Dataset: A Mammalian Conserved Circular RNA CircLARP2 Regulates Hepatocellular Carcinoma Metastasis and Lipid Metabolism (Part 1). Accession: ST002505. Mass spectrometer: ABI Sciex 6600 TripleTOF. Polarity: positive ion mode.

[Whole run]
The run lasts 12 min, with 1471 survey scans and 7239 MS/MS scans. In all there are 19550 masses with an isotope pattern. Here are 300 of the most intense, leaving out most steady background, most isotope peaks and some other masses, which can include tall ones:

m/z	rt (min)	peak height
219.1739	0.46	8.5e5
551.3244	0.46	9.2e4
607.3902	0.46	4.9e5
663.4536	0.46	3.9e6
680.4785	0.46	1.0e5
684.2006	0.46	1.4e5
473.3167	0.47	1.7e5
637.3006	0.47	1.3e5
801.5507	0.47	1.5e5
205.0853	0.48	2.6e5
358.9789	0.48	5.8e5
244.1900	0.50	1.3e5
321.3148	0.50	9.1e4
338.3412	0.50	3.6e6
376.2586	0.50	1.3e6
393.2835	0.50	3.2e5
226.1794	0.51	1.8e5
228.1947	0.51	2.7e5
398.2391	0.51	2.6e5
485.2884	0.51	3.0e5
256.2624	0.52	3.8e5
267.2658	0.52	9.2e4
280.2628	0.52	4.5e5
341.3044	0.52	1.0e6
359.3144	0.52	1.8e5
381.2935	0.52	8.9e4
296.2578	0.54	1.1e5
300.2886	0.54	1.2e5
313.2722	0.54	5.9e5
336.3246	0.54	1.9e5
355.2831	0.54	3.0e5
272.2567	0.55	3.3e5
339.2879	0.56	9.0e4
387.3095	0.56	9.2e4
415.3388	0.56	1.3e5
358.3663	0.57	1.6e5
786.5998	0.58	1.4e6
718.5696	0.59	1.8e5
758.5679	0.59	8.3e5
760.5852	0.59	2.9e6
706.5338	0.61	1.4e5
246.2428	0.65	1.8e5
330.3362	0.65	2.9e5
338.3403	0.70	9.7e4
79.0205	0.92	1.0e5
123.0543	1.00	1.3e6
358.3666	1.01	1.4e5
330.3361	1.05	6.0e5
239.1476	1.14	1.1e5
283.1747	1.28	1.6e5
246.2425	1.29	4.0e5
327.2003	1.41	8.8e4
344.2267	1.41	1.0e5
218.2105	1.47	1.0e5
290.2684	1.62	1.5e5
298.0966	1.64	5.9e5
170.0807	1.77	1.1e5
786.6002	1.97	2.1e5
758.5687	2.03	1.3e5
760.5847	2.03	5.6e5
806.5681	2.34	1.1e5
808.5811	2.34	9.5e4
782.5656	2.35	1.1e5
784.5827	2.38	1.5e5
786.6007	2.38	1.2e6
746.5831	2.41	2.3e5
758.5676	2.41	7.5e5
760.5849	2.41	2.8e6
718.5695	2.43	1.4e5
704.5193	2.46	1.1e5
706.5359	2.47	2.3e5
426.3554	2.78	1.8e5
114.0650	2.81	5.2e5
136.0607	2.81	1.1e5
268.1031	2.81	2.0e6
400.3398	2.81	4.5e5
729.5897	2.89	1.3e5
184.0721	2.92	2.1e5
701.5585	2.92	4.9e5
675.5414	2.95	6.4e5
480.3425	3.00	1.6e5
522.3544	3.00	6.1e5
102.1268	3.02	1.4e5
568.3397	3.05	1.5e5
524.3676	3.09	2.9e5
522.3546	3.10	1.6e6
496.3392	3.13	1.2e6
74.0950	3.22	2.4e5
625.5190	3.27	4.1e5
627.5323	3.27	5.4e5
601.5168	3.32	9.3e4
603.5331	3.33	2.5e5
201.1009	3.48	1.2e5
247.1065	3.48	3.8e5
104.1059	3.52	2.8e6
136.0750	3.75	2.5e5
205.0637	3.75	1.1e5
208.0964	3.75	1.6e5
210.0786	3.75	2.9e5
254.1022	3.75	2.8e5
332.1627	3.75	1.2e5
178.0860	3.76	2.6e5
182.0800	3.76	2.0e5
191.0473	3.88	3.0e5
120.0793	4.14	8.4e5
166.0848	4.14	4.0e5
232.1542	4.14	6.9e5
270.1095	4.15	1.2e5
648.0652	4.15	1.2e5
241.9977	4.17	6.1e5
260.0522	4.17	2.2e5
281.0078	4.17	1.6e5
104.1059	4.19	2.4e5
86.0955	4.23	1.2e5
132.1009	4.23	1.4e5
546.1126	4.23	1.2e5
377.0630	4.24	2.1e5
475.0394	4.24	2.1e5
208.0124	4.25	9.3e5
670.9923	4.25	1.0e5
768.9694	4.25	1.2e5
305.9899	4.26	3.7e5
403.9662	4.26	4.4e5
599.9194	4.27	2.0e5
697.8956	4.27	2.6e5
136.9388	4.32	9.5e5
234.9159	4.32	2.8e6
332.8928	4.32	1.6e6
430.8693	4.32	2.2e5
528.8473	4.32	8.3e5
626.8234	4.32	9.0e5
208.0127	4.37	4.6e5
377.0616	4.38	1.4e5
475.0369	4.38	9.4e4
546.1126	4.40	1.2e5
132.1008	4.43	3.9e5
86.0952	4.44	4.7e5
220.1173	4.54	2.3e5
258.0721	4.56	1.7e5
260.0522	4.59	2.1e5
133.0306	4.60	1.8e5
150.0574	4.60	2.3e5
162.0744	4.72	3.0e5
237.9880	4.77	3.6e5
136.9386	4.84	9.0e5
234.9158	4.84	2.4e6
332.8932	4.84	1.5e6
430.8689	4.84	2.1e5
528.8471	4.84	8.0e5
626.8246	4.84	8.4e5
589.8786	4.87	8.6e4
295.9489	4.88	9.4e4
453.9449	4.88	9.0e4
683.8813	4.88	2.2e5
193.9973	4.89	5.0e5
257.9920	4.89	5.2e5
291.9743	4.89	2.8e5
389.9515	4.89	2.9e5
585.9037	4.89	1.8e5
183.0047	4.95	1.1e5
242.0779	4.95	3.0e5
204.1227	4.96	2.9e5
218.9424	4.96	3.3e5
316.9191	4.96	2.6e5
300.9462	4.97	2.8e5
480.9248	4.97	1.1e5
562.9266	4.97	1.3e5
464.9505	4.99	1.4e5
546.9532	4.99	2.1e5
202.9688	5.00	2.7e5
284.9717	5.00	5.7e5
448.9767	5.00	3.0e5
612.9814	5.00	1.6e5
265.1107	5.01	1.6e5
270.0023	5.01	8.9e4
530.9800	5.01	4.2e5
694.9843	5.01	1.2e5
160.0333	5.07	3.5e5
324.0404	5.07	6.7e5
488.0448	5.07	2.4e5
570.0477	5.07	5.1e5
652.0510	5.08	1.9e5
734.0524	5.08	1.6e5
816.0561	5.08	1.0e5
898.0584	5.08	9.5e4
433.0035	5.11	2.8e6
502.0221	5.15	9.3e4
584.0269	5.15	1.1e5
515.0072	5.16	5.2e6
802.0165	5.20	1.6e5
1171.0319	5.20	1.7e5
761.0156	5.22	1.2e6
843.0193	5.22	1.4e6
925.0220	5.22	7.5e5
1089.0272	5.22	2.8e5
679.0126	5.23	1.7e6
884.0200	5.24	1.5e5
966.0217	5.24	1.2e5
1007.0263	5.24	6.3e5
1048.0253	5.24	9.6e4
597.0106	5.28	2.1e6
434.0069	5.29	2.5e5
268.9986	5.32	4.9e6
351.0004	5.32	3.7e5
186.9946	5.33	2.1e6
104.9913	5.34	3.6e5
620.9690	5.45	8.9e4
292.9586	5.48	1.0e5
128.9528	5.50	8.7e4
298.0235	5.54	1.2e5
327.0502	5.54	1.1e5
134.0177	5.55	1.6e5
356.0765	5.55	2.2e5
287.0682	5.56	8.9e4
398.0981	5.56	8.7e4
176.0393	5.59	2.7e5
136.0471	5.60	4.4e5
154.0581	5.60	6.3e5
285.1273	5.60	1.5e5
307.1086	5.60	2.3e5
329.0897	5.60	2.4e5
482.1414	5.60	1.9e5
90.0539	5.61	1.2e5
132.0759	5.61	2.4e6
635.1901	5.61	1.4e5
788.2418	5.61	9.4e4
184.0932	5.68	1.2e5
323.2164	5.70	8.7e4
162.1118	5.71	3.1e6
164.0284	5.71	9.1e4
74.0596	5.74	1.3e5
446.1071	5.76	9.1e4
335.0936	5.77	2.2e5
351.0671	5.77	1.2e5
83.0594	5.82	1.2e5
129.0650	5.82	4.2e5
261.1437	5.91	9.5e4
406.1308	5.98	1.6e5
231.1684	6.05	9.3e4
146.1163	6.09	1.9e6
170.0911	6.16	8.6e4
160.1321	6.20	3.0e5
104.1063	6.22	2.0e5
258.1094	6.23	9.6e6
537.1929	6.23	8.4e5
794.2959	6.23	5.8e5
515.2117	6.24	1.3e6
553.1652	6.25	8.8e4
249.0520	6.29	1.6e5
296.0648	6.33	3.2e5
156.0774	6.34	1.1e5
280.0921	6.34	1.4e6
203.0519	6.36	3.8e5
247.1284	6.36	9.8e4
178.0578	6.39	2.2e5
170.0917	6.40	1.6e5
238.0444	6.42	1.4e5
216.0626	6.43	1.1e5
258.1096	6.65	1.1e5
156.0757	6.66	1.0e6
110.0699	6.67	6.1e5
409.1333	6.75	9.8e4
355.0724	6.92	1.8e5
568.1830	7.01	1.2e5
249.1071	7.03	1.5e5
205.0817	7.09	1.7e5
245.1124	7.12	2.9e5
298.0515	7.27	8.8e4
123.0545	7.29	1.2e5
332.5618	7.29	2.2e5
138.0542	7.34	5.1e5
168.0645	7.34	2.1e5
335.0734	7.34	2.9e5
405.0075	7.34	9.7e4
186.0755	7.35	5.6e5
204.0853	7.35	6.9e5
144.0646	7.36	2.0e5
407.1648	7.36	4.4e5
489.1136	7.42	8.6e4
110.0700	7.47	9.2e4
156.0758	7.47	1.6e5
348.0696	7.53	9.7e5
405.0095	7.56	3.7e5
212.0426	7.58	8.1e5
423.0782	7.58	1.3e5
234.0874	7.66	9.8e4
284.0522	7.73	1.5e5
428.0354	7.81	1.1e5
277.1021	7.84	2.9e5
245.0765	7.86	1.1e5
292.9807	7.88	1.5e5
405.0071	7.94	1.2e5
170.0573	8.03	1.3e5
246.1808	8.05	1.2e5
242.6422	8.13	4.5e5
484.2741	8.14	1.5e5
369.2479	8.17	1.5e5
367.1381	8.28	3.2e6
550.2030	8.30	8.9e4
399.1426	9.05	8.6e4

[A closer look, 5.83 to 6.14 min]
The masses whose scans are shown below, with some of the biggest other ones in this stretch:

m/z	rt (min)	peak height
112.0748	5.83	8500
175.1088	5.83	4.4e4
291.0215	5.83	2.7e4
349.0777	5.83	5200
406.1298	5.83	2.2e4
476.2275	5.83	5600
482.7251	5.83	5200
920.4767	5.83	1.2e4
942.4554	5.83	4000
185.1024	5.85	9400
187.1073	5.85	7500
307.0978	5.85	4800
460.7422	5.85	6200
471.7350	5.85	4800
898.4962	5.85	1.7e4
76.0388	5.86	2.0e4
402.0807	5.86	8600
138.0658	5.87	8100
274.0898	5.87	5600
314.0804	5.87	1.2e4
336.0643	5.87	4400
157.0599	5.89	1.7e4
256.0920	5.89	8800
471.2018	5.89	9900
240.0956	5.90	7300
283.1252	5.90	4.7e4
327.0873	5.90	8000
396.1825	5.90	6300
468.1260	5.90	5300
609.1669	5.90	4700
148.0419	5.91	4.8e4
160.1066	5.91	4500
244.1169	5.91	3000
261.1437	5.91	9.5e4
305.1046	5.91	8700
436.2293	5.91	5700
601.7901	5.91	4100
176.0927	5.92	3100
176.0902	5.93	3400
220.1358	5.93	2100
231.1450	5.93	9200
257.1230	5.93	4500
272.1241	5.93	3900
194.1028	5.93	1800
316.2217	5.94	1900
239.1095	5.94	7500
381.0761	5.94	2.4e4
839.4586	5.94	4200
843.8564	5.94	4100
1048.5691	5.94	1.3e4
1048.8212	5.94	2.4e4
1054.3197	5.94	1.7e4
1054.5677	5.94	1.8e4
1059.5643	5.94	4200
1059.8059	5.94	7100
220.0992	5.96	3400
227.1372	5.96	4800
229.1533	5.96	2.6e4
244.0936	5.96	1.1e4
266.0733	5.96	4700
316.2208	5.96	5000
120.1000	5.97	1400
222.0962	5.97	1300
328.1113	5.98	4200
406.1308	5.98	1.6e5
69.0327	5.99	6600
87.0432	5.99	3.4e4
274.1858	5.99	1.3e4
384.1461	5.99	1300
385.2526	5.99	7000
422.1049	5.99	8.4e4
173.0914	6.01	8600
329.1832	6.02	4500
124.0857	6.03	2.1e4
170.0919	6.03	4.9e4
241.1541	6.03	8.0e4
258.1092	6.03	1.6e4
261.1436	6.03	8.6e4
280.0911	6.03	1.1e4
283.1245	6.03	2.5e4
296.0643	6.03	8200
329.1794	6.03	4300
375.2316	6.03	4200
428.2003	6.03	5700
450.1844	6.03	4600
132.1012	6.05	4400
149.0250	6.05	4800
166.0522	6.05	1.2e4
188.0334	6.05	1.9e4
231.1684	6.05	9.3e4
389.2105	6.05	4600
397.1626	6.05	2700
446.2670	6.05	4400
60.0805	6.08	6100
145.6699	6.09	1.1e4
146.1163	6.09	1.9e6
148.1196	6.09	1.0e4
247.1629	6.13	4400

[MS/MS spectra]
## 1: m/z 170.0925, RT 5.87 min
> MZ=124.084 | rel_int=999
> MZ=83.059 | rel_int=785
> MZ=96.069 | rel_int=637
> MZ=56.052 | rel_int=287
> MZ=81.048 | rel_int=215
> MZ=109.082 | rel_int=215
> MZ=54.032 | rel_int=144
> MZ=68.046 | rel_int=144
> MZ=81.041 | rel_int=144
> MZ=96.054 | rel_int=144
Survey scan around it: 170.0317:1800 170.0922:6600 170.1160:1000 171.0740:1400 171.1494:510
Ion formula C7H12N3O2+; adduct and structure open. Another ion of the same compound would help confirm this.

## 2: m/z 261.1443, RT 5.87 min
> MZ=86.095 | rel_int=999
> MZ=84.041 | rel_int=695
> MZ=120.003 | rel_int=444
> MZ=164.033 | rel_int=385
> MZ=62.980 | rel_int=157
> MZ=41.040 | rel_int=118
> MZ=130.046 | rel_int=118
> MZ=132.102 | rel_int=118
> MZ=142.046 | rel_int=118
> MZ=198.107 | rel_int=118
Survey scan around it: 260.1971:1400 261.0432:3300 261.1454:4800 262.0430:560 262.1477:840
Ion formula C11H21N2O5+; adduct and structure open. Much of the strong signal is not assigned to this ion.

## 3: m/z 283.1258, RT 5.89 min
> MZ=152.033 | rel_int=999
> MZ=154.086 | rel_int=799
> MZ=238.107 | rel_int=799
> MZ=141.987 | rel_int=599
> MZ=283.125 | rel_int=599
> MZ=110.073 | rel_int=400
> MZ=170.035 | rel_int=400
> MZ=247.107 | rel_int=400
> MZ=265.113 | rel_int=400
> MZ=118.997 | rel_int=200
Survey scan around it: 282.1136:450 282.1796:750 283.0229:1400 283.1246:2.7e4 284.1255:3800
[M+Na]+ of C11H20N2O5; probably gamma-Glutamylleucine, CC(C)CC(NC(=O)CCC(N)C(=O)O)C(=O)O or a near isomer. Estimated probability 0.85. Class: Carboxylic acids and derivatives. Another ion of the same compound would help confirm this.
Annotated peaks:
- 283.125 precursor
- 154.086 C8H12NO2+ (loss of C3H8NNaO3)
- 152.033 C7H6NO3+
- 118.997 C3H3O5+ (loss of C8H17N2Na)

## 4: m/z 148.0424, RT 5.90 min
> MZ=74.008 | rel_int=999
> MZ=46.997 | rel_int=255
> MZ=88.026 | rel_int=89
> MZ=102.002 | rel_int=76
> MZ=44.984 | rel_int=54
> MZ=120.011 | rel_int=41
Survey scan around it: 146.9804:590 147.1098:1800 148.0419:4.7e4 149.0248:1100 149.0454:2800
Best ion formula, uncertain: C5H10NO2S+. The call may need more than this one scan. Much of the strong signal is not assigned to this ion.

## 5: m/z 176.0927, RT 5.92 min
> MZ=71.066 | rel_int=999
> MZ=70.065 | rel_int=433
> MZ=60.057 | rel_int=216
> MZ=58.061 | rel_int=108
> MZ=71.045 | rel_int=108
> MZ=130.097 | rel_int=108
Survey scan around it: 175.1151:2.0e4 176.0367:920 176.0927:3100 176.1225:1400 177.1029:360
Best ion formula, uncertain: C7H14NO4+. A better scan would help confirm this. Much of the strong signal is not assigned to this ion.

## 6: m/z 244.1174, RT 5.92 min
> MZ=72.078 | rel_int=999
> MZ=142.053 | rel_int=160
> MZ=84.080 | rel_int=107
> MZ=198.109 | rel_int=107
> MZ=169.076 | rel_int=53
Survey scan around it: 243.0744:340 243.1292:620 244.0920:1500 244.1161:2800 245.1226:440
Best ion formula, uncertain: C11H18NO5+. Another ion of the same compound would help confirm this. Much of the strong signal is not assigned to this ion.

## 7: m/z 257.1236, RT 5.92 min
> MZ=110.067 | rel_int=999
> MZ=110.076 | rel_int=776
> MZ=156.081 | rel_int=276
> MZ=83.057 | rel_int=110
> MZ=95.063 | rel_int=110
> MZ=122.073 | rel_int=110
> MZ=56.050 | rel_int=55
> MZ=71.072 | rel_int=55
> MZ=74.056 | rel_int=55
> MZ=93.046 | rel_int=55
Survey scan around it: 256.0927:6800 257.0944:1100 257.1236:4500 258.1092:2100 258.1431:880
Best ion formula, uncertain: C10H17N4O4+. Another ion of the same compound would help confirm this.

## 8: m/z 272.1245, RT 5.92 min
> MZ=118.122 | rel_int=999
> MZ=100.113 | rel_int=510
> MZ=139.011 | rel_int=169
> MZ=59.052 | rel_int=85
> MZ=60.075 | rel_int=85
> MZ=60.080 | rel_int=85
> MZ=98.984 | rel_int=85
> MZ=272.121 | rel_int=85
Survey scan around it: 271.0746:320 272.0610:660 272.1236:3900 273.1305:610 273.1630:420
Ranked ion formulas (unconfirmed): C9H23NO6P+, score 0.47. Low-mass fragments fit 118.122 C6H16NO+, 100.113 C6H14N+, 60.080 C3H10N+.

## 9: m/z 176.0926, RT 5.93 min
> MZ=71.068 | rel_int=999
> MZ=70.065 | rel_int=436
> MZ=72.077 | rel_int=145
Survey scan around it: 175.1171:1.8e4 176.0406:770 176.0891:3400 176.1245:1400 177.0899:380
Best ion formula, uncertain: C7H14NO4+. A better scan would help confirm this. Much of the strong signal is not assigned to this ion.

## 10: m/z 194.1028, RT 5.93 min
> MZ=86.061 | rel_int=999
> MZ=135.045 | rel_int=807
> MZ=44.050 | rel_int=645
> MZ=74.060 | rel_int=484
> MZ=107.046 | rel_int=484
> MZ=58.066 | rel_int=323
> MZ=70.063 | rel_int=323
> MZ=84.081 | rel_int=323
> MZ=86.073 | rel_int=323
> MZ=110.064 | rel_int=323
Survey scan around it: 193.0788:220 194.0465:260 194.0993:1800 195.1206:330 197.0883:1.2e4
Best ion formula, uncertain: C7H16NO5+.

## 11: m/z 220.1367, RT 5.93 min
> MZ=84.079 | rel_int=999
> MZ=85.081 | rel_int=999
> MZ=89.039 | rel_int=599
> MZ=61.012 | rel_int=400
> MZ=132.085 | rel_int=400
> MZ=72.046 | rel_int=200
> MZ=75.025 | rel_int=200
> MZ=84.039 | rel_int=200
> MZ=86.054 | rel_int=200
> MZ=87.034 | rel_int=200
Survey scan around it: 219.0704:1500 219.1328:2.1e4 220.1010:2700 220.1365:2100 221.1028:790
Ion formula C9H19N2O4+; adduct and structure open. What was isolated is the M+1 isotope of that ion. The spectrum may be mixed.

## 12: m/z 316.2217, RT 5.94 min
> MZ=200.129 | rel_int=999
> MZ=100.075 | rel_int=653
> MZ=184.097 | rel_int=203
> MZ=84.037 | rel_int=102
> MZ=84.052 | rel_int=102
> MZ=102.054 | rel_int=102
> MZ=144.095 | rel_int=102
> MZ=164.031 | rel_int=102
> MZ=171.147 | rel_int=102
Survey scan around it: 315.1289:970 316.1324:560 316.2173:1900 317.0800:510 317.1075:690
Ranked ion formulas (unconfirmed): C15H30N3O4+, score 0.18. Low-mass fragments fit 102.054 C4H8NO2+.

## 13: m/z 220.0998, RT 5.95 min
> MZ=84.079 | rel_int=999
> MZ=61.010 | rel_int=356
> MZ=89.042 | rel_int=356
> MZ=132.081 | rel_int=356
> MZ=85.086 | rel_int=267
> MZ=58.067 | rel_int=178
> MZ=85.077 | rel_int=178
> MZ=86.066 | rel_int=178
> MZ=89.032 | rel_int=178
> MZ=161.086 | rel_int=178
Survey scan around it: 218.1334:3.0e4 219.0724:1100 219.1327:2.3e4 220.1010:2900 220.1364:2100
Unknown. The spectrum may be mixed.

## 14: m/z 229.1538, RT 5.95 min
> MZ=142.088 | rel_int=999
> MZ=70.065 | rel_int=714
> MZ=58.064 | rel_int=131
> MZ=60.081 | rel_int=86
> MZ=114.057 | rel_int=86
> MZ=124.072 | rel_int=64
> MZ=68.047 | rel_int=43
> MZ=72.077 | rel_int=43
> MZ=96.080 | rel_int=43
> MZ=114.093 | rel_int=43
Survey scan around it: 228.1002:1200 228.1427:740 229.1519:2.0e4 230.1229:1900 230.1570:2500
Ion formula C11H21N2O3+; adduct and structure open. A better scan would help confirm this.

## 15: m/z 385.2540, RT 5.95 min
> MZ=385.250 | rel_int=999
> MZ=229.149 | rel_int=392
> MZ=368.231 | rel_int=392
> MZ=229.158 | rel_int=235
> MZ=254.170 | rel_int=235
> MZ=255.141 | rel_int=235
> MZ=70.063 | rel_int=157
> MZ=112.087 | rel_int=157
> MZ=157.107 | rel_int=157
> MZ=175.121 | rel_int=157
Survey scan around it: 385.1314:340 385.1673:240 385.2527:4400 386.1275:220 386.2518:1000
Ranked ion formulas (unconfirmed): C20H37N2O3S+, score 0.10.

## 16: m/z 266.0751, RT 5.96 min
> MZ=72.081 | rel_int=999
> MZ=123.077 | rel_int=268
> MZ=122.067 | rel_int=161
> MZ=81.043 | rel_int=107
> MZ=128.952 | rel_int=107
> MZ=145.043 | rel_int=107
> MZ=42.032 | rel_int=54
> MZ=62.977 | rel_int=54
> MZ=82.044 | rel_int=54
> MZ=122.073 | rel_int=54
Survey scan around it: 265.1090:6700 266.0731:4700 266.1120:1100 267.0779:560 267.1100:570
Ion C7H18NNaO6P+, likely [M+Na]+ of C7H18NO6P; structure open. Estimated probability 0.83. Class: Organic phosphoric acids and derivatives. Another ion of the same compound would help confirm this.
Annotated peaks:
- 123.077 C6H12NaO+ (loss of CH6NO5P)
- 72.081 C4H10N+ (loss of C3H8NaO6P)
- 42.032 C2H4N+

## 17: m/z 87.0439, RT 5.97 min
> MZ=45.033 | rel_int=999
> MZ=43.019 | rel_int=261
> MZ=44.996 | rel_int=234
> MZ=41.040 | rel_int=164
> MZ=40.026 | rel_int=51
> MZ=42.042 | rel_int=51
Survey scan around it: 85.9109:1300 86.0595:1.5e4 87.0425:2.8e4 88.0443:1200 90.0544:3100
Ion C4H7O2+, likely [M+H]+ of C4H6O2; structure open. Estimated probability 0.99.
Chance of each structure for C4H6O2 [M+H]+:
- beta-Butyrolactone, CC1CC(=O)O1: 22%
- Crotonic acid, CC=CC(=O)O: 7%
- CC(=O)C(C)=O: 3%
- Vinyl acetate, C=COC(C)=O: 3%
- not listed: 65%
Annotated peaks:
- 45.033 C2H5O+ (loss of C2H2O)
- 44.996 CHO2+ (loss of C3H6)
- 41.040 C3H5+ (loss of CH2O2)

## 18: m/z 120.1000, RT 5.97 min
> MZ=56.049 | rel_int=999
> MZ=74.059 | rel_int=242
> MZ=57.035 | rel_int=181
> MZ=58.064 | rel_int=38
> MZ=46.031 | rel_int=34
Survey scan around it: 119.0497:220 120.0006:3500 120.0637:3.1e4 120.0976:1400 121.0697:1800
Low-mass fragments fit 74.059 C3H8NO+. The spectrum may be mixed.

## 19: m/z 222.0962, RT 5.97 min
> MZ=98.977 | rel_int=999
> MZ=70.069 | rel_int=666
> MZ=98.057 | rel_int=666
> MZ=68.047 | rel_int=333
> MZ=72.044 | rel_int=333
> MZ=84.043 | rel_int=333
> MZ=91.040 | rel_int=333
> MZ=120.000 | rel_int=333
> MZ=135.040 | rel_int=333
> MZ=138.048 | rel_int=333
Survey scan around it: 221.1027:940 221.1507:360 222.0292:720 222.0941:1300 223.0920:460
Ion formula C8H16NO6+; adduct and structure open. A better scan would help confirm this. Much of the strong signal is not assigned to this ion. The spectrum may be mixed.

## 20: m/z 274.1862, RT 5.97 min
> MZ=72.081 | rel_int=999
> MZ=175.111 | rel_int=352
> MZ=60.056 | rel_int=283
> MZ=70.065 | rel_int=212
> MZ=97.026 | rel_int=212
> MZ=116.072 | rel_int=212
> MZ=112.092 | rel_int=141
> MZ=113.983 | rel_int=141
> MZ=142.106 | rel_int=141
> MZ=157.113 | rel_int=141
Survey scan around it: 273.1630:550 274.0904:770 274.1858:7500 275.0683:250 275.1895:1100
Tentatively Valylarginine, CC(C)C(N)C(=O)NC(CCCNC(=N)N)C(=O)O or a related isomer (C11H23N5O3, [M+H]+). Estimated probability 0.58. Class: Carboxylic acids and derivatives.
Chance of each structure for C11H23N5O3 [M+H]+:
- Valylarginine, CC(C)C(N)C(=O)NC(CCCNC(=N)N)C(=O)O: 34%
- Arg-Val, CC(C)C(NC(=O)C(N)CCCNC(=N)N)C(=O)O: 5%
- not listed: 61%
Annotated peaks:
- 72.081 C4H10N+
- 70.065 C4H8N+

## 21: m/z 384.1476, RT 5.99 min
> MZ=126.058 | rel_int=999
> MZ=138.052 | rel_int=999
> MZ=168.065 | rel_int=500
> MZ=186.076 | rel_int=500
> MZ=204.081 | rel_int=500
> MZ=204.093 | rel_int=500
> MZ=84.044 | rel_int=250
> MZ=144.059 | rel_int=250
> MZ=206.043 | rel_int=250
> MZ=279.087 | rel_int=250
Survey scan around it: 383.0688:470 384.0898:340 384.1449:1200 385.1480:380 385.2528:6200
Best ion formula, uncertain: C14H26NO11+. Another ion of the same compound would help confirm this.

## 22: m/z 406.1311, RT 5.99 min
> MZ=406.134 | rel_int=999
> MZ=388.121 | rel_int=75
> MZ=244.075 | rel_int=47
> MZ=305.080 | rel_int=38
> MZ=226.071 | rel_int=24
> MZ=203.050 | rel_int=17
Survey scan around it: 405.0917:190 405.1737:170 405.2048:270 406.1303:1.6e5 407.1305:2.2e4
Appears at about the same time as scan 21, and the two masses fit one molecule, C14H25NO11, as [M+H]+ there and [M+Na]+ here. So this ion is probably C14H25NNaO11+.

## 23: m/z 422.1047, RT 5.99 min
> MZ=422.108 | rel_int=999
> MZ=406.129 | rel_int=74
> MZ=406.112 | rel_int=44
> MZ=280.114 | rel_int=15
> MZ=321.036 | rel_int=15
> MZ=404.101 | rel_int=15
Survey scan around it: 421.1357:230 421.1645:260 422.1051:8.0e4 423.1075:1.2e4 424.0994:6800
Comes out with scan 21, and the two masses fit one molecule, C14H25NO11, as [M+H]+ there and [M+K]+ here. That would make the ion C14H25KNO11+.

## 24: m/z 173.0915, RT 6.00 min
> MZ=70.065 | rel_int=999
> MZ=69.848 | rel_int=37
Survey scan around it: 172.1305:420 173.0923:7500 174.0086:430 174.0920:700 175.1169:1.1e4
Ion C7H13N2O3+, likely [M+H]+ of C7H12N2O3; structure open. Estimated probability 0.71. Class: Carboxylic acids and derivatives. A better scan would help confirm this.
Chance of each structure for C7H12N2O3 [M+H]+:
- Glycyl-L-proline, NCC(=O)N1CCCC1C(=O)O: 22%
- not listed: 78%
Annotated peaks:
- 70.065 C4H8N+ (loss of C3H5NO3)

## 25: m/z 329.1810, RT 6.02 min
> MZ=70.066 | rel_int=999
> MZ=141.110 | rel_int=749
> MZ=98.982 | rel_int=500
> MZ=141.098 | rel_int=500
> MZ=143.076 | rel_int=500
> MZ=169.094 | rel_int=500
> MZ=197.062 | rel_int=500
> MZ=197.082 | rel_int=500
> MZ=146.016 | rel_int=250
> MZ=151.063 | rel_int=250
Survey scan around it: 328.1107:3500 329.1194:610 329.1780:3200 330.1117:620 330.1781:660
Ion C14H25N4O5+, likely [M+H]+ of C14H24N4O5; structure open. Estimated probability 0.92. Class: Polypeptides. A better scan would help confirm this.
Chance of each structure for C14H24N4O5 [M+H]+:
- CC(N)C(=O)N1CCCC1C(=O)NC(C)C(=O)NC(C)C(=O)O: 8%
- CC(NC(=O)C(C)NC(=O)C(C)NC(=O)C1CCCN1)C(=O)O: 6%
- not listed: 86%
Annotated peaks:
- 70.066 C4H8N+

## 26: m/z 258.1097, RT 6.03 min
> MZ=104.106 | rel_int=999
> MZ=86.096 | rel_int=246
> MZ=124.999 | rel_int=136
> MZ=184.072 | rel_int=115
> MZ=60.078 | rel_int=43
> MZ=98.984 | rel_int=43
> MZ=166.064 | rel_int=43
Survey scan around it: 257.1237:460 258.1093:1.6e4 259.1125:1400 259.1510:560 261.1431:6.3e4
[M+H]+, C8H20NO6P, C[N+](C)(C)CCOP(=O)([O-])OCC(O)CO, Glycero-3-phosphocholine [level 2] Regioisomers cannot be ruled out by MS2. (Glycerophospholipids).
Annotated peaks:
- 184.072 C5H15NO4P+ (loss of C3H6O2)
- 166.064 C5H13NO3P+ (loss of C3H8O3)
- 124.999 C2H6O4P+ (loss of C6H15NO2)
- 104.106 C5H14NO+ (loss of C3H7O5P)
- 98.984 H4O4P+ (loss of C8H17NO2)
- 86.096 C5H12N+ (loss of C3H9O6P)

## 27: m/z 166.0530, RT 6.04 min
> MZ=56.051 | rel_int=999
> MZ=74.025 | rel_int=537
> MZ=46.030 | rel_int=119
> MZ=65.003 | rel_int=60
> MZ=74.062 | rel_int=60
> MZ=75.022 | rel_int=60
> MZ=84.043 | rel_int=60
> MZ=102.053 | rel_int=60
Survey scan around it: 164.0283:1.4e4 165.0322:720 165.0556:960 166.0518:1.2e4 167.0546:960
Ion formula C5H12NO3S+; adduct and structure open. Another ion of the same compound would help confirm this.

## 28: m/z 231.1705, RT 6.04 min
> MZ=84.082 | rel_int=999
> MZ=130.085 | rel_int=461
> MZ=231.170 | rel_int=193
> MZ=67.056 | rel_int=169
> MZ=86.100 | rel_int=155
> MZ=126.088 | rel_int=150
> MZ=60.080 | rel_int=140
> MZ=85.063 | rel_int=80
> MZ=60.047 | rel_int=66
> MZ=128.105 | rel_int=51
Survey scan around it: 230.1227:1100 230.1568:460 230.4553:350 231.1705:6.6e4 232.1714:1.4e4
Low-mass fragments fit 84.082 C5H10N+, 60.080 C3H10N+.

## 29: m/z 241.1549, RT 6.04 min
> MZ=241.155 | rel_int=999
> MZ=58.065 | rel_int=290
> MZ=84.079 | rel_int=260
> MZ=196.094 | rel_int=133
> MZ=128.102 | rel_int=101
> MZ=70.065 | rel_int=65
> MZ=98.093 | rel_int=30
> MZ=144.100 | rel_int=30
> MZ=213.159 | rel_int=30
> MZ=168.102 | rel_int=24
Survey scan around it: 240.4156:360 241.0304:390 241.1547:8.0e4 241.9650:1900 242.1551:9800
Best ion formula, uncertain: C12H21N2O3+. The call may need more than this one scan.

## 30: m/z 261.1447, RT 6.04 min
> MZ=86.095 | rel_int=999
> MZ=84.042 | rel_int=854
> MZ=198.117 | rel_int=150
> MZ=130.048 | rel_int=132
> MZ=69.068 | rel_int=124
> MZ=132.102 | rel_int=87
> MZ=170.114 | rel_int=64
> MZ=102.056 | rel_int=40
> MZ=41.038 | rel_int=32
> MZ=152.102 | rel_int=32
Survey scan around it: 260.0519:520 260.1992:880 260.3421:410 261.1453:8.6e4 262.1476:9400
Ion formula C11H21N2O5+; adduct and structure open. A better scan would help confirm this. Much of the strong signal is not assigned to this ion.

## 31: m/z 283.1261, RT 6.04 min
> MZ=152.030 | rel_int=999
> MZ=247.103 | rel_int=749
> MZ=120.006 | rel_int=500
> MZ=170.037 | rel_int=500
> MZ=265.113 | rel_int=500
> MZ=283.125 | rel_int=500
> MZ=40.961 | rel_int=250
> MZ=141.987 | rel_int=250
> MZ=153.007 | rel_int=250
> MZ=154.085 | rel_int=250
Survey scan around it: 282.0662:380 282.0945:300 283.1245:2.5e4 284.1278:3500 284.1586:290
Ion formula C11H20N2NaO5+; adduct and structure open. Another ion of the same compound would help confirm this.

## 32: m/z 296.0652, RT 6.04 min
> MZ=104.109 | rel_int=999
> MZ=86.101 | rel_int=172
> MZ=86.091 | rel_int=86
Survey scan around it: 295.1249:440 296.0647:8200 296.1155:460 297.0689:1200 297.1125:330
Comes out with scan 26, and together they fit one molecule, C8H20NO6P, as [M+H]+ there and [M+K]+ here. The ion is then C8H20KNO6P+.

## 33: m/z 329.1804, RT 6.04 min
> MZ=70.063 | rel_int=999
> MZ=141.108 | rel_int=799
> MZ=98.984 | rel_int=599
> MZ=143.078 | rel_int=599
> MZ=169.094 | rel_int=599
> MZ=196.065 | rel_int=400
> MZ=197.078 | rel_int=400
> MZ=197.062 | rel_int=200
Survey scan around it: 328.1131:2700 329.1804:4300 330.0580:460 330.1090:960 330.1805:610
Ion formula C14H25N4O5+; adduct and structure open. A better scan would help confirm this.

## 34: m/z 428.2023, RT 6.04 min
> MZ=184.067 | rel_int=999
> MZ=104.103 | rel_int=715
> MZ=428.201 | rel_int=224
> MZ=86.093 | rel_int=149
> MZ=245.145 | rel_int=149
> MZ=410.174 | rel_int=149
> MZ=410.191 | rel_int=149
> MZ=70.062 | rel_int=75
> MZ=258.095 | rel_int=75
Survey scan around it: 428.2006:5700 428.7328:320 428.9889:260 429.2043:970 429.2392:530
Ion formula C17H35NO9P+; adduct and structure open. A better scan would help confirm this.

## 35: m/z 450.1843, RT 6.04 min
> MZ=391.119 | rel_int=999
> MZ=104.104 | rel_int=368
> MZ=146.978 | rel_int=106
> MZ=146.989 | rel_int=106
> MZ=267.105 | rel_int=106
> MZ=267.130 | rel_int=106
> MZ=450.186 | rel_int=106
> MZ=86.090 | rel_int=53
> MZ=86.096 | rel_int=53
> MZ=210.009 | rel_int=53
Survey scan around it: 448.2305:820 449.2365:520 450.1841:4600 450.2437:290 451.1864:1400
Best ion formula, uncertain: C17H34NNaO9P+. A better scan would help confirm this. Much of the strong signal is not assigned to this ion.

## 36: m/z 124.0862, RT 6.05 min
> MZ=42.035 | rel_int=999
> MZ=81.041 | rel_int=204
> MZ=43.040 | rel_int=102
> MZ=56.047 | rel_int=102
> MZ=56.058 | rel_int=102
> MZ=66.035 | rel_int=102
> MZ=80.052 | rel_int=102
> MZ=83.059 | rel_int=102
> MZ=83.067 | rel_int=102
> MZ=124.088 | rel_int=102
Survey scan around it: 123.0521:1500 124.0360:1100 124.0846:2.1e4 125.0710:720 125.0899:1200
Ion formula C6H10N3+; adduct and structure open. Possibly formed in the source.

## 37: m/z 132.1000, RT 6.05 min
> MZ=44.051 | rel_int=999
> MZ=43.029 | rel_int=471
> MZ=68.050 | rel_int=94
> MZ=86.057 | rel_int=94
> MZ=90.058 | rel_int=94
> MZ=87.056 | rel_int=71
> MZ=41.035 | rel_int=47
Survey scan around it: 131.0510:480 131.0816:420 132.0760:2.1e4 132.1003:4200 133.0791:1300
Low-mass fragments fit 87.056 C3H7N2O+. The spectrum may be mixed.

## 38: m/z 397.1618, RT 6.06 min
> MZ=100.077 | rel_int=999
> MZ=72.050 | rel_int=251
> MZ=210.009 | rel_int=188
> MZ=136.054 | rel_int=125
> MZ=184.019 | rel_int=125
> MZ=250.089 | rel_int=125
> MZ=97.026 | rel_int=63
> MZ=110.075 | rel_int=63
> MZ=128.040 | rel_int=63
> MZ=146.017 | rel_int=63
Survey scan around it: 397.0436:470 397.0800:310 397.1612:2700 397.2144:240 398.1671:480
[M]+ of C16H25N6O4S, probably CC(=O)NCCC[S+](C)CC1OC(n2cnc3c(N)ncnc32)C(O)C1O. A better scan would help confirm this. Estimated probability 0.71.
Chance of each structure for C16H25N6O4S [M]+:
- CC(=O)NCCC[S+](C)CC1OC(n2cnc3c(N)ncnc32)C(O)C1O: 71%
- not listed: 29%
Annotated peaks:
- 250.089 C13H16NO2S+ (loss of C3H9N5O2)
- 136.054 C3H10N3OS+
- 100.077 C5H10NO+ (*CCCNC(C)=O)

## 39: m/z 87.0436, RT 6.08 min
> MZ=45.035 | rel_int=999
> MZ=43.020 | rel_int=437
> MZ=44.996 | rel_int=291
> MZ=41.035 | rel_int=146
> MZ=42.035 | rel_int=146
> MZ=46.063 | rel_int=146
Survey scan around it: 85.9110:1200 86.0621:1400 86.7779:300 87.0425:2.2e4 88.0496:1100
Best ion formula, uncertain: C4H7O2+. The call may need more than this one scan. Much of the strong signal is not assigned to this ion.

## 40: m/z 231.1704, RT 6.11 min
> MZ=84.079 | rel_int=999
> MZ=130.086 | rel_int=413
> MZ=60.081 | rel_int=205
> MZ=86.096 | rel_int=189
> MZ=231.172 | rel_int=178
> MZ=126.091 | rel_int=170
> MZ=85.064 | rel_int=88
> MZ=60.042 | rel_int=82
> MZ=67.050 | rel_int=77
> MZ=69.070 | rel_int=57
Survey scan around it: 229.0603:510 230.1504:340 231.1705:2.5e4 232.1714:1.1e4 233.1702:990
Low-mass fragments fit 86.096 C5H12N+, 69.070 C5H9+, 60.081 C3H10N+.

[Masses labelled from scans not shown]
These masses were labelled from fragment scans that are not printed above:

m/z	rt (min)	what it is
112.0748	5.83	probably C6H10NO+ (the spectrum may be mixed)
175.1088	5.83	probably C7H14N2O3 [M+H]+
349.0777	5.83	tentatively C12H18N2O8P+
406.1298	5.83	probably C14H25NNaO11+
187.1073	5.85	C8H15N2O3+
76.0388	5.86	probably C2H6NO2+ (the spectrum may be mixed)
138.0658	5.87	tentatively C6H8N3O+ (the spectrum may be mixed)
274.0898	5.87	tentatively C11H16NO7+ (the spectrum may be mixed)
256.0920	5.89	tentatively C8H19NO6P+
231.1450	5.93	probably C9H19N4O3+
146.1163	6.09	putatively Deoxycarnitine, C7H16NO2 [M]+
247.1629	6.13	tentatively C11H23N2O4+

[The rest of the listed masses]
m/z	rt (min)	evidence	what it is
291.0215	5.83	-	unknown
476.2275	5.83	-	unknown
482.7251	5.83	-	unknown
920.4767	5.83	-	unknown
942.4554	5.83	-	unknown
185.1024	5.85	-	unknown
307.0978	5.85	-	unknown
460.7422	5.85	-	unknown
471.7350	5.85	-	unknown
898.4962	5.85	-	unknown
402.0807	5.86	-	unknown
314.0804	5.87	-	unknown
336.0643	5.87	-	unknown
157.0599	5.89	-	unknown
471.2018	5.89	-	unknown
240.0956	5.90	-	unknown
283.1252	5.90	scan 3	likely gamma-Glutamylleucine or an isomer, C11H20N2O5 [M+Na]+
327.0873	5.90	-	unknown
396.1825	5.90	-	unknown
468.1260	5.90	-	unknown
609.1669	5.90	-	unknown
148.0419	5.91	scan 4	tentatively C5H10NO2S+ (the spectrum may be mixed)
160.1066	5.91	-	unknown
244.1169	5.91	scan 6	tentatively C11H18NO5+ (the spectrum may be mixed)
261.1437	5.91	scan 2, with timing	probably [M+H]+ of the molecule that gives 283.1252 (likely gamma-Glutamylleucine or an isomer)
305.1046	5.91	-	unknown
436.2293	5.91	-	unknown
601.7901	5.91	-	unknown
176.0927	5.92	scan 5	tentatively C7H14NO4+ (the spectrum may be mixed)
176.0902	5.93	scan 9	tentatively C7H14NO4+ (the spectrum may be mixed)
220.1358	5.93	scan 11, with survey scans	probably an isotope peak of 219.1324
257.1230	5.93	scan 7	tentatively C10H17N4O4+
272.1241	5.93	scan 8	unknown
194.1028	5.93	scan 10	tentatively C7H16NO5+
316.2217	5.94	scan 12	unknown
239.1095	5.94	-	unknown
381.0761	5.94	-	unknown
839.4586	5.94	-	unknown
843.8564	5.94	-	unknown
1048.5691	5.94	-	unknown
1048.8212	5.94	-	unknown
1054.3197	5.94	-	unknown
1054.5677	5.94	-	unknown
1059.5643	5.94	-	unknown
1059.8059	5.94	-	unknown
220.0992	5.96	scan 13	unknown
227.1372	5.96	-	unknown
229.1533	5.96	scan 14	probably C11H21N2O3+
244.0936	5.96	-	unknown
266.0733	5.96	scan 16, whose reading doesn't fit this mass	unknown
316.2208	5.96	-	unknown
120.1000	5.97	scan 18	unknown
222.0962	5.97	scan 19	probably C8H16NO6+ (the spectrum may be mixed)
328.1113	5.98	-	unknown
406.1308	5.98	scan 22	probably C14H25NNaO11+, which with 384.1461 and 422.1049 fits [M+Na]+ of C14H25NO11
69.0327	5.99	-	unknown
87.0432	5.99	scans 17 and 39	probably C4H6O2 [M+H]+
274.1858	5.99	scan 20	tentatively Valylarginine or an isomer, C11H23N5O3 [M+H]+
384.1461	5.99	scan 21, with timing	probably [M+H]+ of the molecule that gives 406.1308 (C14H25NO11)
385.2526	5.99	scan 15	unknown
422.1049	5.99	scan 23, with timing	probably [M+K]+ of the molecule that gives 406.1308 (C14H25NO11)
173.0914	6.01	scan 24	probably C7H12N2O3 [M+H]+
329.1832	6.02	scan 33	probably C14H25N4O5+
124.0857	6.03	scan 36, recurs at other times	probably C6H10N3+ (perhaps background, or a peak's tail)
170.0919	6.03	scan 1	probably C7H12N3O2+
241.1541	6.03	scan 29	tentatively C12H21N2O3+
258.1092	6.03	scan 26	putatively Glycero-3-phosphocholine, C8H20NO6P [M+H]+
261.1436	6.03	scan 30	probably C11H21N2O5+ (the spectrum may be mixed)
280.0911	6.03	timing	probably [M+Na]+ of the molecule that gives 258.1092 (putatively Glycero-3-phosphocholine)
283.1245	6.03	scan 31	probably C11H20N2NaO5+
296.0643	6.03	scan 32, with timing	probably [M+K]+ of the molecule that gives 258.1092 (putatively Glycero-3-phosphocholine)
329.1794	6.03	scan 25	probably C14H24N4O5 [M+H]+
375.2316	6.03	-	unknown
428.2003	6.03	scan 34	probably C17H35NO9P+
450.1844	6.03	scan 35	tentatively C17H34NNaO9P+ (the spectrum may be mixed)
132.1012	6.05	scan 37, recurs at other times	unknown (perhaps background, or a peak's tail)
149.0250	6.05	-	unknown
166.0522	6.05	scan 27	probably C5H12NO3S+
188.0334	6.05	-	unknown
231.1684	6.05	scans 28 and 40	unknown
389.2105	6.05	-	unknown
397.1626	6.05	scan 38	likely CC(=O)NCCC[S+](C)CC1OC(n2cnc3c(N)ncnc32)C(O)C1O, C16H25N6O4S [M]+
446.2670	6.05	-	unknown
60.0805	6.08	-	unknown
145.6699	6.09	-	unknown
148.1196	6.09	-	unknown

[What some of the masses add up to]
- At 5.90 min, 2 masses probably come from one molecule, likely gamma-Glutamylleucine or an isomer (C11H20N2O5): 283.1252 [M+Na]+ and 261.1437 [M+H]+.
- At 5.98 min, 3 masses probably come from one molecule, C14H25NO11: 406.1308 [M+Na]+, 384.1461 [M+H]+ and 422.1049 [M+K]+.
- At 6.03 min, 3 masses probably come from one molecule, putatively Glycero-3-phosphocholine (C8H20NO6P): 258.1092 [M+H]+, 280.0911 [M+Na]+ and 296.0643 [M+K]+.